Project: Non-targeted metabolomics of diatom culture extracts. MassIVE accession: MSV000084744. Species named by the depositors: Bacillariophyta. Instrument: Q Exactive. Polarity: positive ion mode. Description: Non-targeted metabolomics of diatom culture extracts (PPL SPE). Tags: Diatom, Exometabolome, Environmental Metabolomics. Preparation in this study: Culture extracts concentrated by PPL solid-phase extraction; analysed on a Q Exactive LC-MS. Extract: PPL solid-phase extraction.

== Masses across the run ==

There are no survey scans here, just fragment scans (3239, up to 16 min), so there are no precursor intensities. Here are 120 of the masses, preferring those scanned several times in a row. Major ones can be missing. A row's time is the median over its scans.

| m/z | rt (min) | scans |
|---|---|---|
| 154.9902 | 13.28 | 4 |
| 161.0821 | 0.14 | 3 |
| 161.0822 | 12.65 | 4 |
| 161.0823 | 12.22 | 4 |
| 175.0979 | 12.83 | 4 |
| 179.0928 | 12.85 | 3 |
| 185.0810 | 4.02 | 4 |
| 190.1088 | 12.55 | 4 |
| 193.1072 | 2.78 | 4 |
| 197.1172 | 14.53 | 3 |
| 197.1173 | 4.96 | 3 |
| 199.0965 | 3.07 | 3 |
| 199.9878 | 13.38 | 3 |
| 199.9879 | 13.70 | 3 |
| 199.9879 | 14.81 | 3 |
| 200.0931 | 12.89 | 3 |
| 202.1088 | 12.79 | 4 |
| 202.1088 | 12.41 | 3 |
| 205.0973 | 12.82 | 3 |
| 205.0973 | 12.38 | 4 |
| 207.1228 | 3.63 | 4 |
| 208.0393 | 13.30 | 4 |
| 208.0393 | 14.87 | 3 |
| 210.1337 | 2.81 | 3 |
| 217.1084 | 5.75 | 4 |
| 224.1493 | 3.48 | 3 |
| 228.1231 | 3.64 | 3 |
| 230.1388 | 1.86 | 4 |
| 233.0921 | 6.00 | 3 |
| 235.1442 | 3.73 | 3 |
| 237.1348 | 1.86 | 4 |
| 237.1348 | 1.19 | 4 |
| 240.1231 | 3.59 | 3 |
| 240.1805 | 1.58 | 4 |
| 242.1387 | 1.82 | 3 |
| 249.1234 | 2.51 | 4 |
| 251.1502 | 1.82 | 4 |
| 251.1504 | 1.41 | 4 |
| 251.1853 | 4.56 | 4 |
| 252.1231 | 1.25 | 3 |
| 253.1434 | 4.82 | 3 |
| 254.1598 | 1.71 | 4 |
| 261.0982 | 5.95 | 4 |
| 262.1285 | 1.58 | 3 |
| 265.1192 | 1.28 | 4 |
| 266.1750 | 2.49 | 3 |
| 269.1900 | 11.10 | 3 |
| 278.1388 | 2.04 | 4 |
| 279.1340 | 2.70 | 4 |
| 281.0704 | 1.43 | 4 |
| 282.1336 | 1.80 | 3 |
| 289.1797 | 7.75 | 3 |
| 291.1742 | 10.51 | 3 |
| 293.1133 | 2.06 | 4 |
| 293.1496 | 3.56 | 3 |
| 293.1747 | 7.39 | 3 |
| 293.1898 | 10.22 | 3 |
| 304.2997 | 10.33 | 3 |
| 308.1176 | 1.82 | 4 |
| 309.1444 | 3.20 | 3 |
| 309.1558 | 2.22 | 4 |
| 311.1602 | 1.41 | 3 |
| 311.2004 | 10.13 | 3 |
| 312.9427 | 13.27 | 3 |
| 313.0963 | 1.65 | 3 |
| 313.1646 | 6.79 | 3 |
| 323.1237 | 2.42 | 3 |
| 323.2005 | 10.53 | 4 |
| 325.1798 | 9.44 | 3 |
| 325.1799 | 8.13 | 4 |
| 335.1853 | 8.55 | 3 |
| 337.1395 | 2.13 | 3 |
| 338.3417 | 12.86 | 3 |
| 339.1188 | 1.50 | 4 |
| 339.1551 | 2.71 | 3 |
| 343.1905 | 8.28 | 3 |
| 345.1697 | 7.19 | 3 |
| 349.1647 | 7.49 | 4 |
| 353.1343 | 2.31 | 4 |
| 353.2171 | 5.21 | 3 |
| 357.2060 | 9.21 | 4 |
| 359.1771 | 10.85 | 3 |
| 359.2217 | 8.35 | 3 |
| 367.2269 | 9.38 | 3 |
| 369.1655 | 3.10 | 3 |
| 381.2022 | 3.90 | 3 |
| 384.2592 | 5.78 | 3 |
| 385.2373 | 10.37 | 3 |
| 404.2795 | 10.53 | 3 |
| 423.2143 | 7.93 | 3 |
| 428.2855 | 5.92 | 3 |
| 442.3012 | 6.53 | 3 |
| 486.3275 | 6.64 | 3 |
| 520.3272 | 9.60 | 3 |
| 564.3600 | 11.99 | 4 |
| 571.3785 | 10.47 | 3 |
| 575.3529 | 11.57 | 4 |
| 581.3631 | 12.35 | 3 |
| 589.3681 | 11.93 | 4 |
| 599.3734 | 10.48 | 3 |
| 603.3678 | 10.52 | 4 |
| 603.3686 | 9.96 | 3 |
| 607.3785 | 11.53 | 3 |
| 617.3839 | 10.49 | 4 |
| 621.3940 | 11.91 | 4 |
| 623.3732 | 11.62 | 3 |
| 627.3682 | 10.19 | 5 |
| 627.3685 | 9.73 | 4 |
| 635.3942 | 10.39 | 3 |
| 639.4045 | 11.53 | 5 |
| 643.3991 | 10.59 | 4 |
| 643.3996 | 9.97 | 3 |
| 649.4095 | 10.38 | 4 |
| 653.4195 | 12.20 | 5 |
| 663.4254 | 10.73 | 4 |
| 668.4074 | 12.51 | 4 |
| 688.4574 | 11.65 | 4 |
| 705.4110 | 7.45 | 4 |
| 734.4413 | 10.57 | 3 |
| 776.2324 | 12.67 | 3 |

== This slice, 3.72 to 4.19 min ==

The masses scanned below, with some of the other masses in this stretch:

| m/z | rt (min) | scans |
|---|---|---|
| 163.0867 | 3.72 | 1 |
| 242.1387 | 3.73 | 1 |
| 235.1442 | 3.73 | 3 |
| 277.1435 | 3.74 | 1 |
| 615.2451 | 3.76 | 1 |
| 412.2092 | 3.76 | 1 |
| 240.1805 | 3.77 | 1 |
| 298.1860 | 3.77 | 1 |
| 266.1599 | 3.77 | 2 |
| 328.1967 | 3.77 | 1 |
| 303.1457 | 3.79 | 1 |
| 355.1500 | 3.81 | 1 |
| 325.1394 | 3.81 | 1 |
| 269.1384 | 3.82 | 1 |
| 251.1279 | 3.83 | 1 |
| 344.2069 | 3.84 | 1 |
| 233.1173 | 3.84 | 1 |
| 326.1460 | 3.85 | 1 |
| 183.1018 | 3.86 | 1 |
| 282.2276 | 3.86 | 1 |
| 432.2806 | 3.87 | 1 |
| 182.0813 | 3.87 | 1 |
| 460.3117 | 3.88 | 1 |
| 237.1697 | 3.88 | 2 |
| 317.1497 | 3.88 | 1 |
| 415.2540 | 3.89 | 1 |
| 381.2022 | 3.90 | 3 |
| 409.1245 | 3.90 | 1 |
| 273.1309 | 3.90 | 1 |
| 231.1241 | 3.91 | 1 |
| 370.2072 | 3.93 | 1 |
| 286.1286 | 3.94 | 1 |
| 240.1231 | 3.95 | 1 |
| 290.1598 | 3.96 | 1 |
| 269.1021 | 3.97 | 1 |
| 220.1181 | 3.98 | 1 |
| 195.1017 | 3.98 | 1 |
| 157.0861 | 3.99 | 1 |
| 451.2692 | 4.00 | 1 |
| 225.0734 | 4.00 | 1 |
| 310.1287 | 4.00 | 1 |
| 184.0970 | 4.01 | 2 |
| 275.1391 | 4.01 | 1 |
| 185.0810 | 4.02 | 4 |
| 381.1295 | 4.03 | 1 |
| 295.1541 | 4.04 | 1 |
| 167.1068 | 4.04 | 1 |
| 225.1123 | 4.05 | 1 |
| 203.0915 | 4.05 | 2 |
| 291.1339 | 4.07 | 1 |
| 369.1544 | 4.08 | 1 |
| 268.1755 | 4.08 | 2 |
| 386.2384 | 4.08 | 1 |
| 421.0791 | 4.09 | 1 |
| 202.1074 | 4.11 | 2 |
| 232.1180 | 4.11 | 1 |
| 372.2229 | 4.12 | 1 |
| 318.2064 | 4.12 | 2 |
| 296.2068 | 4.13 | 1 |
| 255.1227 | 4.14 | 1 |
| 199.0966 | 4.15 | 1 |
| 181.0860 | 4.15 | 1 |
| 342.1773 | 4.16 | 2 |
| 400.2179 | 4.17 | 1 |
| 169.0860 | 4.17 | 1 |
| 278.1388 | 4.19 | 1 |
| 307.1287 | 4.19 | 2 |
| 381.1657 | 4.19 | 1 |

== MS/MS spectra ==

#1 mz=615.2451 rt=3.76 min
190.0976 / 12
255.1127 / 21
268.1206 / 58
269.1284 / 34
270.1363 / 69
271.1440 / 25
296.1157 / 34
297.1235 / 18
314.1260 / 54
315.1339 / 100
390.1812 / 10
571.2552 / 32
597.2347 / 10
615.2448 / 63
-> Likely formula C33H34N4O8 ([M+H]+, ion C33H35N4O8+).
Peak assignments: m/z 190.0976 C10H12N3O+ | m/z 255.1127 C15H15N2O2+ | m/z 268.1206 C16H16N2O2+• | m/z 269.1284 C16H17N2O2+ | m/z 270.1363 C16H18N2O2+• | m/z 271.1440 C16H19N2O2+ | m/z 296.1157 C17H16N2O3+• | m/z 297.1235 C17H17N2O3+ | m/z 314.1260 C17H18N2O4+• | m/z 315.1339 C17H19N2O4+ | m/z 390.1812 C23H24N3O3+ | m/z 571.2552 C32H35N4O6+ | m/z 597.2347 C33H33N4O7+ | m/z 615.2448 precursor
Candidates for C33H34N4O8 [M+H]+, with the chance of each: 20% COc1cc(-c2ccc(N3CCCN(c4ccc(-c5cc(OC)c(C(=O)O)c(OC)c5)cn4)CC3)nc2)cc(OC)c1C(=O)O | 80% not listed

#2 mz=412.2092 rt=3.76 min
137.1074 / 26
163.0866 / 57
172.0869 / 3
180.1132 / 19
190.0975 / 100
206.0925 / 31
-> By mass alone: 137.1074 C8H13N2+. Tentative formulas, best first: C20H26N7O3+ 0.32. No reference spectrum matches.

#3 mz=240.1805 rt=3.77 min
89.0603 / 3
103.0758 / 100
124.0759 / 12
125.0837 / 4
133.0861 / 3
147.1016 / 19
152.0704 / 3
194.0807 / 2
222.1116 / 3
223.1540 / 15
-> [M+NH4]+ of C10H22O5, probably Tetraglyme, COCCOCCOCCOCCOC. Likely class: Organooxygen compounds.
Peak assignments: m/z 103.0758 C5H11O2+ (*CCOCCOC) | m/z 147.1016 C7H15O3+ (*CCOCCOCCOC) | m/z 223.1540 C10H23O5+
Candidates for C10H22O5 [M+NH4]+, with the chance of each: 72% Tetraglyme, COCCOCCOCCOCCOC | 28% not listed

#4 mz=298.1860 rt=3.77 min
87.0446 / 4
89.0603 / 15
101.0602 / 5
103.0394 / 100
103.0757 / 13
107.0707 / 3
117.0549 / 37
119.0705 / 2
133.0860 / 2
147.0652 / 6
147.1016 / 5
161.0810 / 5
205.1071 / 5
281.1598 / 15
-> Likely formula C12H24O7 ([M+NH4]+, ion C12H28NO7+).
Peak assignments: m/z 87.0446 C4H7O2+ | m/z 89.0603 C4H9O2+ | m/z 101.0602 C5H9O2+ | m/z 103.0394 C4H7O3+ | m/z 103.0757 C5H11O2+ | m/z 117.0549 C5H9O3+ | m/z 147.0652 C6H11O4+ | m/z 147.1016 C7H15O3+ | m/z 161.0810 C7H13O4+ | m/z 205.1071 C9H17O5+ | m/z 281.1598 C12H25O7+

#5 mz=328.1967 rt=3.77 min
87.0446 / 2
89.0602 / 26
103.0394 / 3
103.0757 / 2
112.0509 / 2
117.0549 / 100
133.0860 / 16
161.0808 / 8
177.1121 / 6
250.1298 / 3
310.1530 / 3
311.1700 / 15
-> [M+NH4]+ of C13H26O8, probably COC(=O)COCCOCCOCCOCCOCCO. Likely class: Carboxylic acids and derivatives.
Peak assignments: m/z 89.0602 C4H9O2+ (*CCOCCO) | m/z 117.0549 C5H9O3+ | m/z 161.0808 C7H13O4+ | m/z 177.1121 C8H17O4+ (*CCOCCOCCOCCO) | m/z 311.1700 C13H27O8+
Candidates for C13H26O8 [M+NH4]+, with the chance of each: 73% COC(=O)COCCOCCOCCOCCOCCO | 27% not listed

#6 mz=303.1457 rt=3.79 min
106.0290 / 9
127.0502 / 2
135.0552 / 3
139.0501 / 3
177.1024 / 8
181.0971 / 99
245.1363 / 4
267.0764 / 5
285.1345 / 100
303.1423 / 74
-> Precursor loses H2O to 285.1345. Tentative formulas, best first: C15H19N4O3+ 0.88. The first would be C15H18N4O3 as [M+H]+. If C15H19N4O3+: assigned product ions: 285.1345 C15H17N4O2+, 181.0971 C9H13N2O2+, 177.1024 C10H13N2O+, 106.0290 C6H4NO+. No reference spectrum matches.

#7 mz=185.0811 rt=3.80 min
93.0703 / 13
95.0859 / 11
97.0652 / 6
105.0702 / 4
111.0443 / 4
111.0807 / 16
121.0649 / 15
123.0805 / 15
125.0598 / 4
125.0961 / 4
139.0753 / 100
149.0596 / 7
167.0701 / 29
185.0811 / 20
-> Likely formula C9H12O4 ([M+H]+, ion C9H13O4+).
Peak assignments: m/z 93.0703 C7H9+ | m/z 95.0859 C7H11+ | m/z 97.0652 C6H9O+ | m/z 105.0702 C8H9+ | m/z 111.0443 C6H7O2+ | m/z 111.0807 C7H11O+ | m/z 121.0649 C8H9O+ | m/z 125.0598 C7H9O2+ | m/z 139.0753 C8H11O2+ | m/z 149.0596 C9H9O2+ | m/z 167.0701 C9H11O3+ | m/z 185.0811 precursor

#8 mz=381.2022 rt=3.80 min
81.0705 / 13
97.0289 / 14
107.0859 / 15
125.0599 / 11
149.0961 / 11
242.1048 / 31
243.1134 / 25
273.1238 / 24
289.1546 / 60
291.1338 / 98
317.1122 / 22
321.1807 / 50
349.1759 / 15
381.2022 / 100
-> Precursor loses CH4O to 349.1759, C2H4O2 to 321.1807. By mass alone: 125.0599 C7H9O2+, 107.0859 C8H11+, 97.0289 C5H5O2+. Tentative formulas, best first: C19H29N2O6+ 0.22. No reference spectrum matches.

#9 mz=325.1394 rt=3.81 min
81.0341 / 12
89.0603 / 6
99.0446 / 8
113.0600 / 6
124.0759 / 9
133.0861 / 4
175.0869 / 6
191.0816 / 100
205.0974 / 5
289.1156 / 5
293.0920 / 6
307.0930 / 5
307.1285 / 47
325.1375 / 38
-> [M+H]+ of C15H20N2O6, probably Quinoxalinedione + 2Methyl +, Cc1cc2[nH]c(=O)c(=O)n(CC(O)C(O)C(O)CO)c2cc1C. Likely class: Diazanaphthalenes.
Peak assignments: m/z 81.0341 C5H5O+ | m/z 89.0603 C4H9O2+ | m/z 99.0446 C5H7O2+ | m/z 113.0600 C6H9O2+ | m/z 124.0759 C7H10NO+ | m/z 175.0869 C10H11N2O+ | m/z 191.0816 C10H11N2O2+ (*n1c(=O)c(=O)[nH]c2cc(C)c(C)cc21) | m/z 205.0974 C11H13N2O2+ (*Cn1c(=O)c(=O)[nH]c2cc(C)c(C)cc21) | m/z 307.1285 C15H19N2O5+ | m/z 325.1375 precursor
Candidates for C15H20N2O6 [M+H]+, with the chance of each: 80% Quinoxalinedione + 2Methyl +, Cc1cc2[nH]c(=O)c(=O)n(CC(O)C(O)C(O)CO)c2cc1C | 20% not listed

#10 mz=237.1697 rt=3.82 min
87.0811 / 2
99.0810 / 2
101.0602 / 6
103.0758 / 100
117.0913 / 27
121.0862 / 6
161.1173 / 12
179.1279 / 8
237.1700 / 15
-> Ion formula C11H25O5+; adduct and structure open. Likely class: Organooxygen compounds.
Peak assignments: m/z 101.0602 C5H9O2+ | m/z 103.0758 C5H11O2+ | m/z 117.0913 C6H13O2+ | m/z 161.1173 C8H17O3+ | m/z 179.1279 C8H19O4+ | m/z 237.1700 precursor

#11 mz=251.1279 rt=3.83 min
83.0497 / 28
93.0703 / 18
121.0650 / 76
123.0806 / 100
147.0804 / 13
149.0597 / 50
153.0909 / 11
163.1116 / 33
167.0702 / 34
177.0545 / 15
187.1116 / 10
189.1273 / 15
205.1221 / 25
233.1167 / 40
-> Likely formula C14H18O4 ([M+H]+, ion C14H19O4+).
Peak assignments: m/z 83.0497 C5H7O+ | m/z 93.0703 C7H9+ | m/z 121.0650 C8H9O+ | m/z 147.0804 C10H11O+ | m/z 149.0597 C9H9O2+ | m/z 153.0909 C9H13O2+ | m/z 163.1116 C11H15O+ | m/z 167.0702 C9H11O3+ | m/z 177.0545 C10H9O3+ | m/z 187.1116 C13H15O+ | m/z 189.1273 C13H17O+ | m/z 205.1221 C13H17O2+ | m/z 233.1167 C14H17O3+

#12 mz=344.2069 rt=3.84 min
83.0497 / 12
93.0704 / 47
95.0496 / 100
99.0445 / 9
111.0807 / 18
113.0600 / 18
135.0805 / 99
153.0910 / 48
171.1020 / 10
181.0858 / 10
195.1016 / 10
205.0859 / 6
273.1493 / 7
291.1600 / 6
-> Likely formula C17H26O6 ([M+NH4]+, ion C17H30NO6+).
Peak assignments: m/z 83.0497 C5H7O+ | m/z 93.0704 C7H9+ | m/z 95.0496 C6H7O+ | m/z 99.0445 C5H7O2+ | m/z 111.0807 C7H11O+ | m/z 113.0600 C6H9O2+ | m/z 153.0910 C9H13O2+ | m/z 171.1020 C9H15O3+ | m/z 181.0858 C10H13O3+ | m/z 195.1016 C11H15O3+ | m/z 273.1493 C17H21O3+ | m/z 291.1600 C17H23O4+

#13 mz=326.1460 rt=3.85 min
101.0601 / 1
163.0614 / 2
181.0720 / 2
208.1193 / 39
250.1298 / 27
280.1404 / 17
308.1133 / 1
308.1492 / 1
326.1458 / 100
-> Precursor loses CH2O2 to 280.1404. No formula scored well. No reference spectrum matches.

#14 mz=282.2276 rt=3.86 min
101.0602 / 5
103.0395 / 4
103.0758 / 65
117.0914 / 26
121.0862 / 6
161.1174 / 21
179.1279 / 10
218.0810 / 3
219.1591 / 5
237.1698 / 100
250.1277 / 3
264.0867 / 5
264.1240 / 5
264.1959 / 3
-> Likely formula C13H28O5 ([M+NH4]+, ion C13H32NO5+).
Peak assignments: m/z 101.0602 C5H9O2+ | m/z 103.0395 C4H7O3+ | m/z 103.0758 C5H11O2+ | m/z 117.0914 C6H13O2+ | m/z 179.1279 C8H19O4+ | m/z 219.1591 C11H23O4+ | m/z 237.1698 C11H25O5+

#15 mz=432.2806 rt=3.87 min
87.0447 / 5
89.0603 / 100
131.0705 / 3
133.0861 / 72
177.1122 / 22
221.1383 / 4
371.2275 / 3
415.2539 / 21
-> [M+NH4]+ of C18H38O10, probably Nonaethylene glycol, OCCOCCOCCOCCOCCOCCOCCOCCOCCO. Likely class: Organooxygen compounds.
Peak assignments: m/z 87.0447 C4H7O2+ | m/z 89.0603 C4H9O2+ (*CCOCCO) | m/z 177.1122 C8H17O4+ (*CCOCCOCCOCCO) | m/z 221.1383 C10H21O5+ (*CCOCCOCCOCCOCCO) | m/z 415.2539 C18H39O10+
Candidates for C18H38O10 [M+NH4]+, with the chance of each: 88% Nonaethylene glycol, OCCOCCOCCOCCOCCOCCOCCOCCOCCO | 12% not listed

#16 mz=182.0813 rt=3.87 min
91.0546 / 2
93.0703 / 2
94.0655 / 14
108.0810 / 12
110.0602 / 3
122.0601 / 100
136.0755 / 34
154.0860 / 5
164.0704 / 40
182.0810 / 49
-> Ion formula C9H12NO3+; adduct and structure open.
Peak assignments: m/z 94.0655 C6H8N+ | m/z 108.0810 C7H10N+ | m/z 122.0601 C7H8NO+ | m/z 136.0755 C8H10NO+ | m/z 154.0860 C8H12NO2+ | m/z 164.0704 C9H10NO2+ | m/z 182.0810 precursor

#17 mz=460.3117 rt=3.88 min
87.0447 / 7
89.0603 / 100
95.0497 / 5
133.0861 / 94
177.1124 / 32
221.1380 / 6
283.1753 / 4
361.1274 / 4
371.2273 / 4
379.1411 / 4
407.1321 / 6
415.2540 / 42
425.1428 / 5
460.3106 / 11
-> [M+NH4]+ of C20H42O10; best candidate, uncertain: PEG-10EO, CCOCCOCCOCCOCCOCCOCCOCCOCCOCCO. Likely class: Organooxygen compounds.
Peak assignments: m/z 87.0447 C4H7O2+ | m/z 89.0603 C4H9O2+ | m/z 95.0497 C6H7O+ | m/z 177.1124 C8H17O4+ | m/z 221.1380 C10H21O5+ | m/z 283.1753 C12H27O7+ | m/z 371.2273 C16H35O9+ | m/z 415.2540 C18H39O10+ | m/z 460.3106 precursor
Candidates for C20H42O10 [M+NH4]+, with the chance of each: 52% PEG-10EO, CCOCCOCCOCCOCCOCCOCCOCCOCCOCCO | 48% not listed

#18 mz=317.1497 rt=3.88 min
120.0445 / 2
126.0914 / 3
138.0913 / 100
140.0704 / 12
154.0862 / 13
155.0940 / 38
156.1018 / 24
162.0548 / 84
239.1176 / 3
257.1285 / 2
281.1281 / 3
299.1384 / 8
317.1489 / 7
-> Ion formula C17H21N2O4+; adduct and structure open.
Peak assignments: m/z 138.0913 C8H12NO+ | m/z 140.0704 C7H10NO2+ | m/z 154.0862 C8H12NO2+ | m/z 156.1018 C8H14NO2+ | m/z 162.0548 C9H8NO2+ | m/z 299.1384 C17H19N2O3+ | m/z 317.1489 precursor

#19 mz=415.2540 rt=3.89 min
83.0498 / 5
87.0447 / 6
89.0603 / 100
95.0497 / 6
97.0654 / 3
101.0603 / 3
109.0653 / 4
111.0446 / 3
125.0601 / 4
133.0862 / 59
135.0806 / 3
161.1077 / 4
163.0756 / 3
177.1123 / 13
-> Comes out with scan 15, and the two masses fit one molecule, C18H38O10, as [M+NH4]+ there and [M+H]+ here. [M+H]+ of C18H38O10, probably Nonaethylene glycol, OCCOCCOCCOCCOCCOCCOCCOCCOCCO. Likely class: Organooxygen compounds.
Peak assignments: m/z 83.0498 C5H7O+ | m/z 87.0447 C4H7O2+ | m/z 89.0603 C4H9O2+ (*CCOCCO) | m/z 95.0497 C6H7O+ | m/z 177.1123 C8H17O4+ (*CCOCCOCCOCCO)
Candidates for C18H38O10 [M+H]+, with the chance of each: 88% Nonaethylene glycol, OCCOCCOCCOCCOCCOCCOCCOCCOCCO | 12% not listed

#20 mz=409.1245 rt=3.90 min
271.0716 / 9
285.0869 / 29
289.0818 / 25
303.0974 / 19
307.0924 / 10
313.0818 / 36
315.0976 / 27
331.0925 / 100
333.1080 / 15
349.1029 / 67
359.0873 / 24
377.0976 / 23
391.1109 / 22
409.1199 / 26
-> Best formula C18H20N2O9 as [M+H]+; not identified further.
Peak assignments: m/z 271.0716 C14H11N2O4+ | m/z 285.0869 C15H13N2O4+ | m/z 289.0818 C14H13N2O5+ | m/z 303.0974 C15H15N2O5+ | m/z 307.0924 C14H15N2O6+ | m/z 313.0818 C16H13N2O5+ | m/z 315.0976 C16H15N2O5+ | m/z 331.0925 C16H15N2O6+ | m/z 333.1080 C16H17N2O6+ | m/z 349.1029 C16H17N2O7+ | m/z 359.0873 C17H15N2O7+ | m/z 377.0976 C17H17N2O8+ | m/z 409.1199 precursor

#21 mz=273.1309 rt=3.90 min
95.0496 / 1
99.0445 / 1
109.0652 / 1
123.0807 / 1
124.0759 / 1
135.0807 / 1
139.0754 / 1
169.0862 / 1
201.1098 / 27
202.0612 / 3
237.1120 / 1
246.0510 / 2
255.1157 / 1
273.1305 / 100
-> Likely formula C11H22O6 ([M+Na]+, ion C11H22NaO6+). This ion alone may not settle the call.
Peak assignments: m/z 201.1098 C8H18NaO4+ | m/z 273.1305 precursor

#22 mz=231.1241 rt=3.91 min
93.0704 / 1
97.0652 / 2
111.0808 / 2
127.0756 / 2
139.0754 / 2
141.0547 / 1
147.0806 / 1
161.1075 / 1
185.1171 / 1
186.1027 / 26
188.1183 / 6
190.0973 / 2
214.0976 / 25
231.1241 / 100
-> Likely formula C12H14N4O ([M+H]+, ion C12H15N4O+).
Peak assignments: m/z 93.0704 C7H9+ | m/z 97.0652 C6H9O+ | m/z 111.0808 C7H11O+ | m/z 147.0806 C10H11O+ | m/z 161.1075 C10H13N2+ | m/z 186.1027 C11H12N3+ | m/z 188.1183 C11H14N3+ | m/z 190.0973 C10H12N3O+ | m/z 214.0976 C12H12N3O+ | m/z 231.1241 precursor

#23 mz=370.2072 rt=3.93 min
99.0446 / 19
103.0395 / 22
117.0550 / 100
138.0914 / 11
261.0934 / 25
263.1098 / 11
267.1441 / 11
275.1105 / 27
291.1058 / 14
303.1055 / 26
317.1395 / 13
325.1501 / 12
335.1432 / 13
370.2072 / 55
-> Tentative composition C15H32NO9+.
Peak assignments: m/z 99.0446 C5H7O2+ | m/z 103.0395 C4H7O3+ | m/z 117.0550 C5H9O3+ | m/z 138.0914 C8H12NO+ | m/z 267.1441 C11H23O7+ | m/z 325.1501 C13H25O9+ | m/z 370.2072 precursor

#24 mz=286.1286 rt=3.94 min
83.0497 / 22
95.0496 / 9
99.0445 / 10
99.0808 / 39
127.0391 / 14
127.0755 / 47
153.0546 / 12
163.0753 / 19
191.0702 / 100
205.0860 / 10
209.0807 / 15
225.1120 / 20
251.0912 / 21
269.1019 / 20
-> Likely formula C13H16O6 ([M+NH4]+, ion C13H20NO6+).
Peak assignments: m/z 83.0497 C5H7O+ | m/z 95.0496 C6H7O+ | m/z 99.0445 C5H7O2+ | m/z 99.0808 C6H11O+ | m/z 127.0391 C6H7O3+ | m/z 127.0755 C7H11O2+ | m/z 153.0546 C8H9O3+ | m/z 163.0753 C10H11O2+ | m/z 191.0702 C11H11O3+ | m/z 205.0860 C12H13O3+ | m/z 209.0807 C11H13O4+ | m/z 225.1120 C12H17O4+ | m/z 251.0912 C13H15O5+ | m/z 269.1019 C13H17O6+

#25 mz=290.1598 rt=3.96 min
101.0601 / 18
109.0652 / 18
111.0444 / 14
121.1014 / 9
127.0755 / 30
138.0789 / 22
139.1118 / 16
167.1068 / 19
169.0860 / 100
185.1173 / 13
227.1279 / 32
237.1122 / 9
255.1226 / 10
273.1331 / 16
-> Ion formula C13H24NO6+; adduct and structure open.
Peak assignments: m/z 101.0601 C5H9O2+ | m/z 109.0652 C7H9O+ | m/z 111.0444 C6H7O2+ | m/z 127.0755 C7H11O2+ | m/z 139.1118 C9H15O+ | m/z 167.1068 C10H15O2+ | m/z 169.0860 C9H13O3+ | m/z 185.1173 C10H17O3+ | m/z 227.1279 C12H19O4+ | m/z 237.1122 C13H17O4+ | m/z 255.1226 C13H19O5+ | m/z 273.1331 C13H21O6+

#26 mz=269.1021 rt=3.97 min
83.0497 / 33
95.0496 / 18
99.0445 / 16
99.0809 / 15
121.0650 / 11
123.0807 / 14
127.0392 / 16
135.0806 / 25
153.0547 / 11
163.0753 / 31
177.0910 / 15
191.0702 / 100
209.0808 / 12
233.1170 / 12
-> Elutes with scan 24, and together they fit one molecule, C13H16O6, as [M+NH4]+ there and [M+H]+ here. The ion is then C13H17O6+.
Peak assignments: m/z 83.0497 C5H7O+ | m/z 95.0496 C6H7O+ | m/z 99.0445 C5H7O2+ | m/z 99.0809 C6H11O+ | m/z 121.0650 C8H9O+ | m/z 127.0392 C6H7O3+ | m/z 153.0547 C8H9O3+ | m/z 163.0753 C10H11O2+ | m/z 177.0910 C11H13O2+ | m/z 191.0702 C11H11O3+ | m/z 209.0808 C11H13O4+

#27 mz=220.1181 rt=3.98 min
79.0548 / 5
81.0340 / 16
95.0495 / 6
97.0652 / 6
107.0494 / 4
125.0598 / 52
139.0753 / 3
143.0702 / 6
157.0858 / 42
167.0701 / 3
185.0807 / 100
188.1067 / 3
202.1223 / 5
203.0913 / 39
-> Likely formula C9H14O5 ([M+NH4]+, ion C9H18NO5+).
Peak assignments: m/z 79.0548 C6H7+ | m/z 81.0340 C5H5O+ | m/z 95.0495 C6H7O+ | m/z 97.0652 C6H9O+ | m/z 125.0598 C7H9O2+ | m/z 143.0702 C7H11O3+ | m/z 157.0858 C8H13O3+ | m/z 185.0807 C9H13O4+ | m/z 203.0913 C9H15O5+

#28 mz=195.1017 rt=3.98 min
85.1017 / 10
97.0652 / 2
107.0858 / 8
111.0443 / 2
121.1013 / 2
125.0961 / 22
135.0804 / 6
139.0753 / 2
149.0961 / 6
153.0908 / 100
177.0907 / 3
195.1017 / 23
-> Ion formula C11H15O3+; adduct and structure open.
Peak assignments: m/z 107.0858 C8H11+ | m/z 125.0961 C8H13O+ | m/z 153.0908 C9H13O2+ | m/z 195.1017 precursor

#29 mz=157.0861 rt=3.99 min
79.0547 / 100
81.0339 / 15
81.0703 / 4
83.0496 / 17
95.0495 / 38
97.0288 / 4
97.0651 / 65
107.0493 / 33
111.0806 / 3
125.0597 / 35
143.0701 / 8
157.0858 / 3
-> Likely formula C8H12O3 ([M+H]+, ion C8H13O3+).
Peak assignments: m/z 79.0547 C6H7+ | m/z 81.0339 C5H5O+ | m/z 83.0496 C5H7O+ | m/z 95.0495 C6H7O+ | m/z 97.0288 C5H5O2+ | m/z 97.0651 C6H9O+ | m/z 107.0493 C7H7O+ | m/z 125.0597 C7H9O2+ | m/z 143.0701 C7H11O3+ | m/z 157.0858 precursor

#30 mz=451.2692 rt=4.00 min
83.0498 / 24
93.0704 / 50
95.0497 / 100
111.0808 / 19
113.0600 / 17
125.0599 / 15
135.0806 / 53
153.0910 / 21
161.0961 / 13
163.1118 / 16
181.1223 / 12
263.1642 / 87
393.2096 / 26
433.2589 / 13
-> Ion formula C25H39O7+; adduct and structure open.
Peak assignments: m/z 83.0498 C5H7O+ | m/z 93.0704 C7H9+ | m/z 95.0497 C6H7O+ | m/z 111.0808 C7H11O+ | m/z 113.0600 C6H9O2+ | m/z 125.0599 C7H9O2+ | m/z 153.0910 C9H13O2+ | m/z 161.0961 C11H13O+ | m/z 163.1118 C11H15O+ | m/z 181.1223 C11H17O2+ | m/z 263.1642 C16H23O3+ | m/z 433.2589 C25H37O6+

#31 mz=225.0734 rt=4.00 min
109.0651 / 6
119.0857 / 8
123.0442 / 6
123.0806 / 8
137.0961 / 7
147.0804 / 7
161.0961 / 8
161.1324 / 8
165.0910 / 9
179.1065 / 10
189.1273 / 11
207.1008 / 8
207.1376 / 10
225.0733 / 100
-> Elutes with scan 27, and the two masses fit one molecule, C9H14O5, as [M+NH4]+ there and [M+Na]+ here. That would make the ion C9H14NaO5+.

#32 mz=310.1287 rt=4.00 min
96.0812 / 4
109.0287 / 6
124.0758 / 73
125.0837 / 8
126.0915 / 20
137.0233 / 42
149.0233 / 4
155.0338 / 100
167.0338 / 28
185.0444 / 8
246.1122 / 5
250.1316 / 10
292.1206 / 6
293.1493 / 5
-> Ion formula C15H20NO6+; adduct and structure open.
Peak assignments: m/z 96.0812 C6H10N+ | m/z 109.0287 C6H5O2+ | m/z 124.0758 C7H10NO+ | m/z 126.0915 C7H12NO+ | m/z 137.0233 C7H5O3+ | m/z 149.0233 C8H5O3+ | m/z 155.0338 C7H7O4+ | m/z 167.0338 C8H7O4+ | m/z 185.0444 C8H9O5+ | m/z 246.1122 C14H16NO3+

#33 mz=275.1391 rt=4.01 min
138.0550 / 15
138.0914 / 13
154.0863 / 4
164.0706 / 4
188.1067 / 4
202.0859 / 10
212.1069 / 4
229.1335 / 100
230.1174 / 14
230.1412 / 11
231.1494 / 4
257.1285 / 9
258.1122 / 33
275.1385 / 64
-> Ion formula C15H19N2O3+; adduct and structure open.
Peak assignments: m/z 138.0550 C7H8NO2+ | m/z 138.0914 C8H12NO+ | m/z 154.0863 C8H12NO2+ | m/z 164.0706 C9H10NO2+ | m/z 188.1067 C12H14NO+ | m/z 202.0859 C12H12NO2+ | m/z 229.1335 C14H17N2O+ | m/z 230.1174 C14H16NO2+ | m/z 230.1412 C14H18N2O+• | m/z 231.1494 C14H19N2O+ | m/z 257.1285 C15H17N2O2+ | m/z 258.1122 C15H16NO3+ | m/z 275.1385 precursor

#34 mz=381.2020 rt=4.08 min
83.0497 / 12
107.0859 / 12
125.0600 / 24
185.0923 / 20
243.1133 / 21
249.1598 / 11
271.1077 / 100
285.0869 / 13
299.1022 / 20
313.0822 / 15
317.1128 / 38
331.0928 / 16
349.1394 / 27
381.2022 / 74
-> Precursor loses C5H8O4 to 249.1598. By mass alone: 125.0600 C7H9O2+, 107.0859 C8H11+. No formula scored well. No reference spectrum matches.

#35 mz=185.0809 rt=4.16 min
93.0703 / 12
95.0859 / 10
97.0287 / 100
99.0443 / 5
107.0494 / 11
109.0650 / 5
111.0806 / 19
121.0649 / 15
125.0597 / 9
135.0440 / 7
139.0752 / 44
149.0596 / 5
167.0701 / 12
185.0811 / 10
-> Elutes with scan 27, and the two masses fit one molecule, C9H14O5, as [M+NH4]+ there and [M+H-H2O]+ here. The ion is then C9H13O4+.
Peak assignments: m/z 93.0703 C7H9+ | m/z 95.0859 C7H11+ | m/z 97.0287 C5H5O2+ | m/z 99.0443 C5H7O2+ | m/z 107.0494 C7H7O+ | m/z 109.0650 C7H9O+ | m/z 111.0806 C7H11O+ | m/z 121.0649 C8H9O+ | m/z 125.0597 C7H9O2+ | m/z 135.0440 C8H7O2+ | m/z 139.0752 C8H11O2+ | m/z 149.0596 C9H9O2+ | m/z 167.0701 C9H11O3+ | m/z 185.0811 precursor

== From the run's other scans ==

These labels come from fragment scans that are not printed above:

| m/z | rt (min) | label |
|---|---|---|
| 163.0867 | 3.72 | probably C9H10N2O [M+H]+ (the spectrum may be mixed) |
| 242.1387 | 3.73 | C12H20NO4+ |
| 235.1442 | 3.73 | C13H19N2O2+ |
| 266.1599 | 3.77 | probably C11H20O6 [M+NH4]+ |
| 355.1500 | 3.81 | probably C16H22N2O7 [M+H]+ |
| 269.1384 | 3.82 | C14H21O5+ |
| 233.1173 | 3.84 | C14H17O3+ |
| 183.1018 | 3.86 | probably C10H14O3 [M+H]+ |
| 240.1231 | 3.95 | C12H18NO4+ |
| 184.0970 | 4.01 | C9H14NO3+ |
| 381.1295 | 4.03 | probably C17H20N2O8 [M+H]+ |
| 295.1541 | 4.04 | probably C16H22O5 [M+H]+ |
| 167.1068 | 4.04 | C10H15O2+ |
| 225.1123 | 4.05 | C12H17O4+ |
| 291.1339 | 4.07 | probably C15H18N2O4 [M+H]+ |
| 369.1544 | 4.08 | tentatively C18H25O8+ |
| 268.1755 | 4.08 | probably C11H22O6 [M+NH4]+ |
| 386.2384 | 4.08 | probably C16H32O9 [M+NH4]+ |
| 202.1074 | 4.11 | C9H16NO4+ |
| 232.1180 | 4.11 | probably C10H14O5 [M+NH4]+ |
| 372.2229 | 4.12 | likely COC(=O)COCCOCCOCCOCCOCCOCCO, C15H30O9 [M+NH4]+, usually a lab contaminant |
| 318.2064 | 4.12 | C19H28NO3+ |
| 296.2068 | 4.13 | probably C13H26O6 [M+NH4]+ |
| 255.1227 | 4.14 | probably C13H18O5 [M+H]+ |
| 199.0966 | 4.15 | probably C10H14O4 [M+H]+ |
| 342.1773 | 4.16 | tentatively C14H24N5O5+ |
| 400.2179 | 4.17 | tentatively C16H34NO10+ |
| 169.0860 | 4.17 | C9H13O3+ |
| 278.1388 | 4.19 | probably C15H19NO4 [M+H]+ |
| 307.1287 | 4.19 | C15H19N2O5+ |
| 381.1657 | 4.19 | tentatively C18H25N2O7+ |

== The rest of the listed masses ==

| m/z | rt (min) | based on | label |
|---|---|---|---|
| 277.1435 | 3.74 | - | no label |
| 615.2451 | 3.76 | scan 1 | probably C33H34N4O8 [M+H]+ |
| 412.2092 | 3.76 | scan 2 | no label |
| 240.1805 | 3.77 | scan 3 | likely Tetraglyme, C10H22O5 [M+NH4]+, usually a lab contaminant |
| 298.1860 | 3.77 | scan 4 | probably C12H24O7 [M+NH4]+ |
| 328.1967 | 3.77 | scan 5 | likely COC(=O)COCCOCCOCCOCCOCCO, C13H26O8 [M+NH4]+, usually a lab contaminant |
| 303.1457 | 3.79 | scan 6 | no label |
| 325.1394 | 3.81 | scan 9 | likely Quinoxalinedione + 2Methyl +, C15H20N2O6 [M+H]+ |
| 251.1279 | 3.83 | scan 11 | probably C14H18O4 [M+H]+ |
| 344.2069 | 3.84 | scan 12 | probably C17H26O6 [M+NH4]+ |
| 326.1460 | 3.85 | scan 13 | no label |
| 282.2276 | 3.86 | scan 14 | probably C13H28O5 [M+NH4]+ |
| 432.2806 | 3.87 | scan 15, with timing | probably [M+NH4]+ of the molecule that gives 415.2540 (likely Nonaethylene glycol), usually a lab contaminant |
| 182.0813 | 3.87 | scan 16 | C9H12NO3+ |
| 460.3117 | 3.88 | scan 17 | tentatively PEG-10EO, C20H42O10 [M+NH4]+, usually a lab contaminant |
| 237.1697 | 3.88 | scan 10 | C11H25O5+ |
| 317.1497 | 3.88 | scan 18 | C17H21N2O4+ |
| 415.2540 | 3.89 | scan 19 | likely Nonaethylene glycol, C18H38O10 [M+H]+, usually a lab contaminant |
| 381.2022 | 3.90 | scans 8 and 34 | no label |
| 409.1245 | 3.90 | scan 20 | probably C18H20N2O9 [M+H]+ |
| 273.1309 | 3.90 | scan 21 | probably C11H22O6 [M+Na]+ |
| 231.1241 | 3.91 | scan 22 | probably C12H14N4O [M+H]+ |
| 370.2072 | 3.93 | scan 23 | tentatively C15H32NO9+ |
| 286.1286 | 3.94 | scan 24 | probably C13H16O6 [M+NH4]+ |
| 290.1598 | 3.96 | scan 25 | C13H24NO6+ |
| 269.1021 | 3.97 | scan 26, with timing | probably [M+H]+ of the molecule that gives 286.1286 (C13H16O6) |
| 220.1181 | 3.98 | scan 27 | probably C9H14O5 [M+NH4]+ |
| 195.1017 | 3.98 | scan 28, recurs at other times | C11H15O3+ (perhaps background, or a peak's tail) |
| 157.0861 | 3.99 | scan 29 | probably C8H12O3 [M+H]+ |
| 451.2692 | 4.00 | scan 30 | C25H39O7+ |
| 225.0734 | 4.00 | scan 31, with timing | probably [M+Na]+ of the molecule that gives 220.1181 (C9H14O5) |
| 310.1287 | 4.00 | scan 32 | C15H20NO6+ |
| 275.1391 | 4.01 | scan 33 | C15H19N2O3+ |
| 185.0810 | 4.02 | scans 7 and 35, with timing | probably [M+H-H2O]+ of the molecule that gives 220.1181 (C9H14O5) |
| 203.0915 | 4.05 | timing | probably [M+H]+ of the molecule that gives 220.1181 (C9H14O5) |
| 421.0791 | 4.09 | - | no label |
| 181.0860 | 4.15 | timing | probably [M+H-H2O]+ of the molecule that gives 199.0966 (C10H14O4) |

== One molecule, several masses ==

- At 3.89 min, 2 masses probably come from one molecule, likely Nonaethylene glycol (C18H38O10), usually a lab contaminant: 415.2540 [M+H]+ and 432.2806 [M+NH4]+.
- At 3.94 min, 2 masses probably come from one molecule, C13H16O6: 286.1286 [M+NH4]+ and 269.1021 [M+H]+.
- At 3.98 min, 4 masses probably come from one molecule, C9H14O5: 220.1181 [M+NH4]+, 203.0915 [M+H]+, 225.0734 [M+Na]+ and 185.0810 [M+H-H2O]+.
- At 4.15 min, 2 masses probably come from one molecule, C10H14O4: 199.0966 [M+H]+ and 181.0860 [M+H-H2O]+.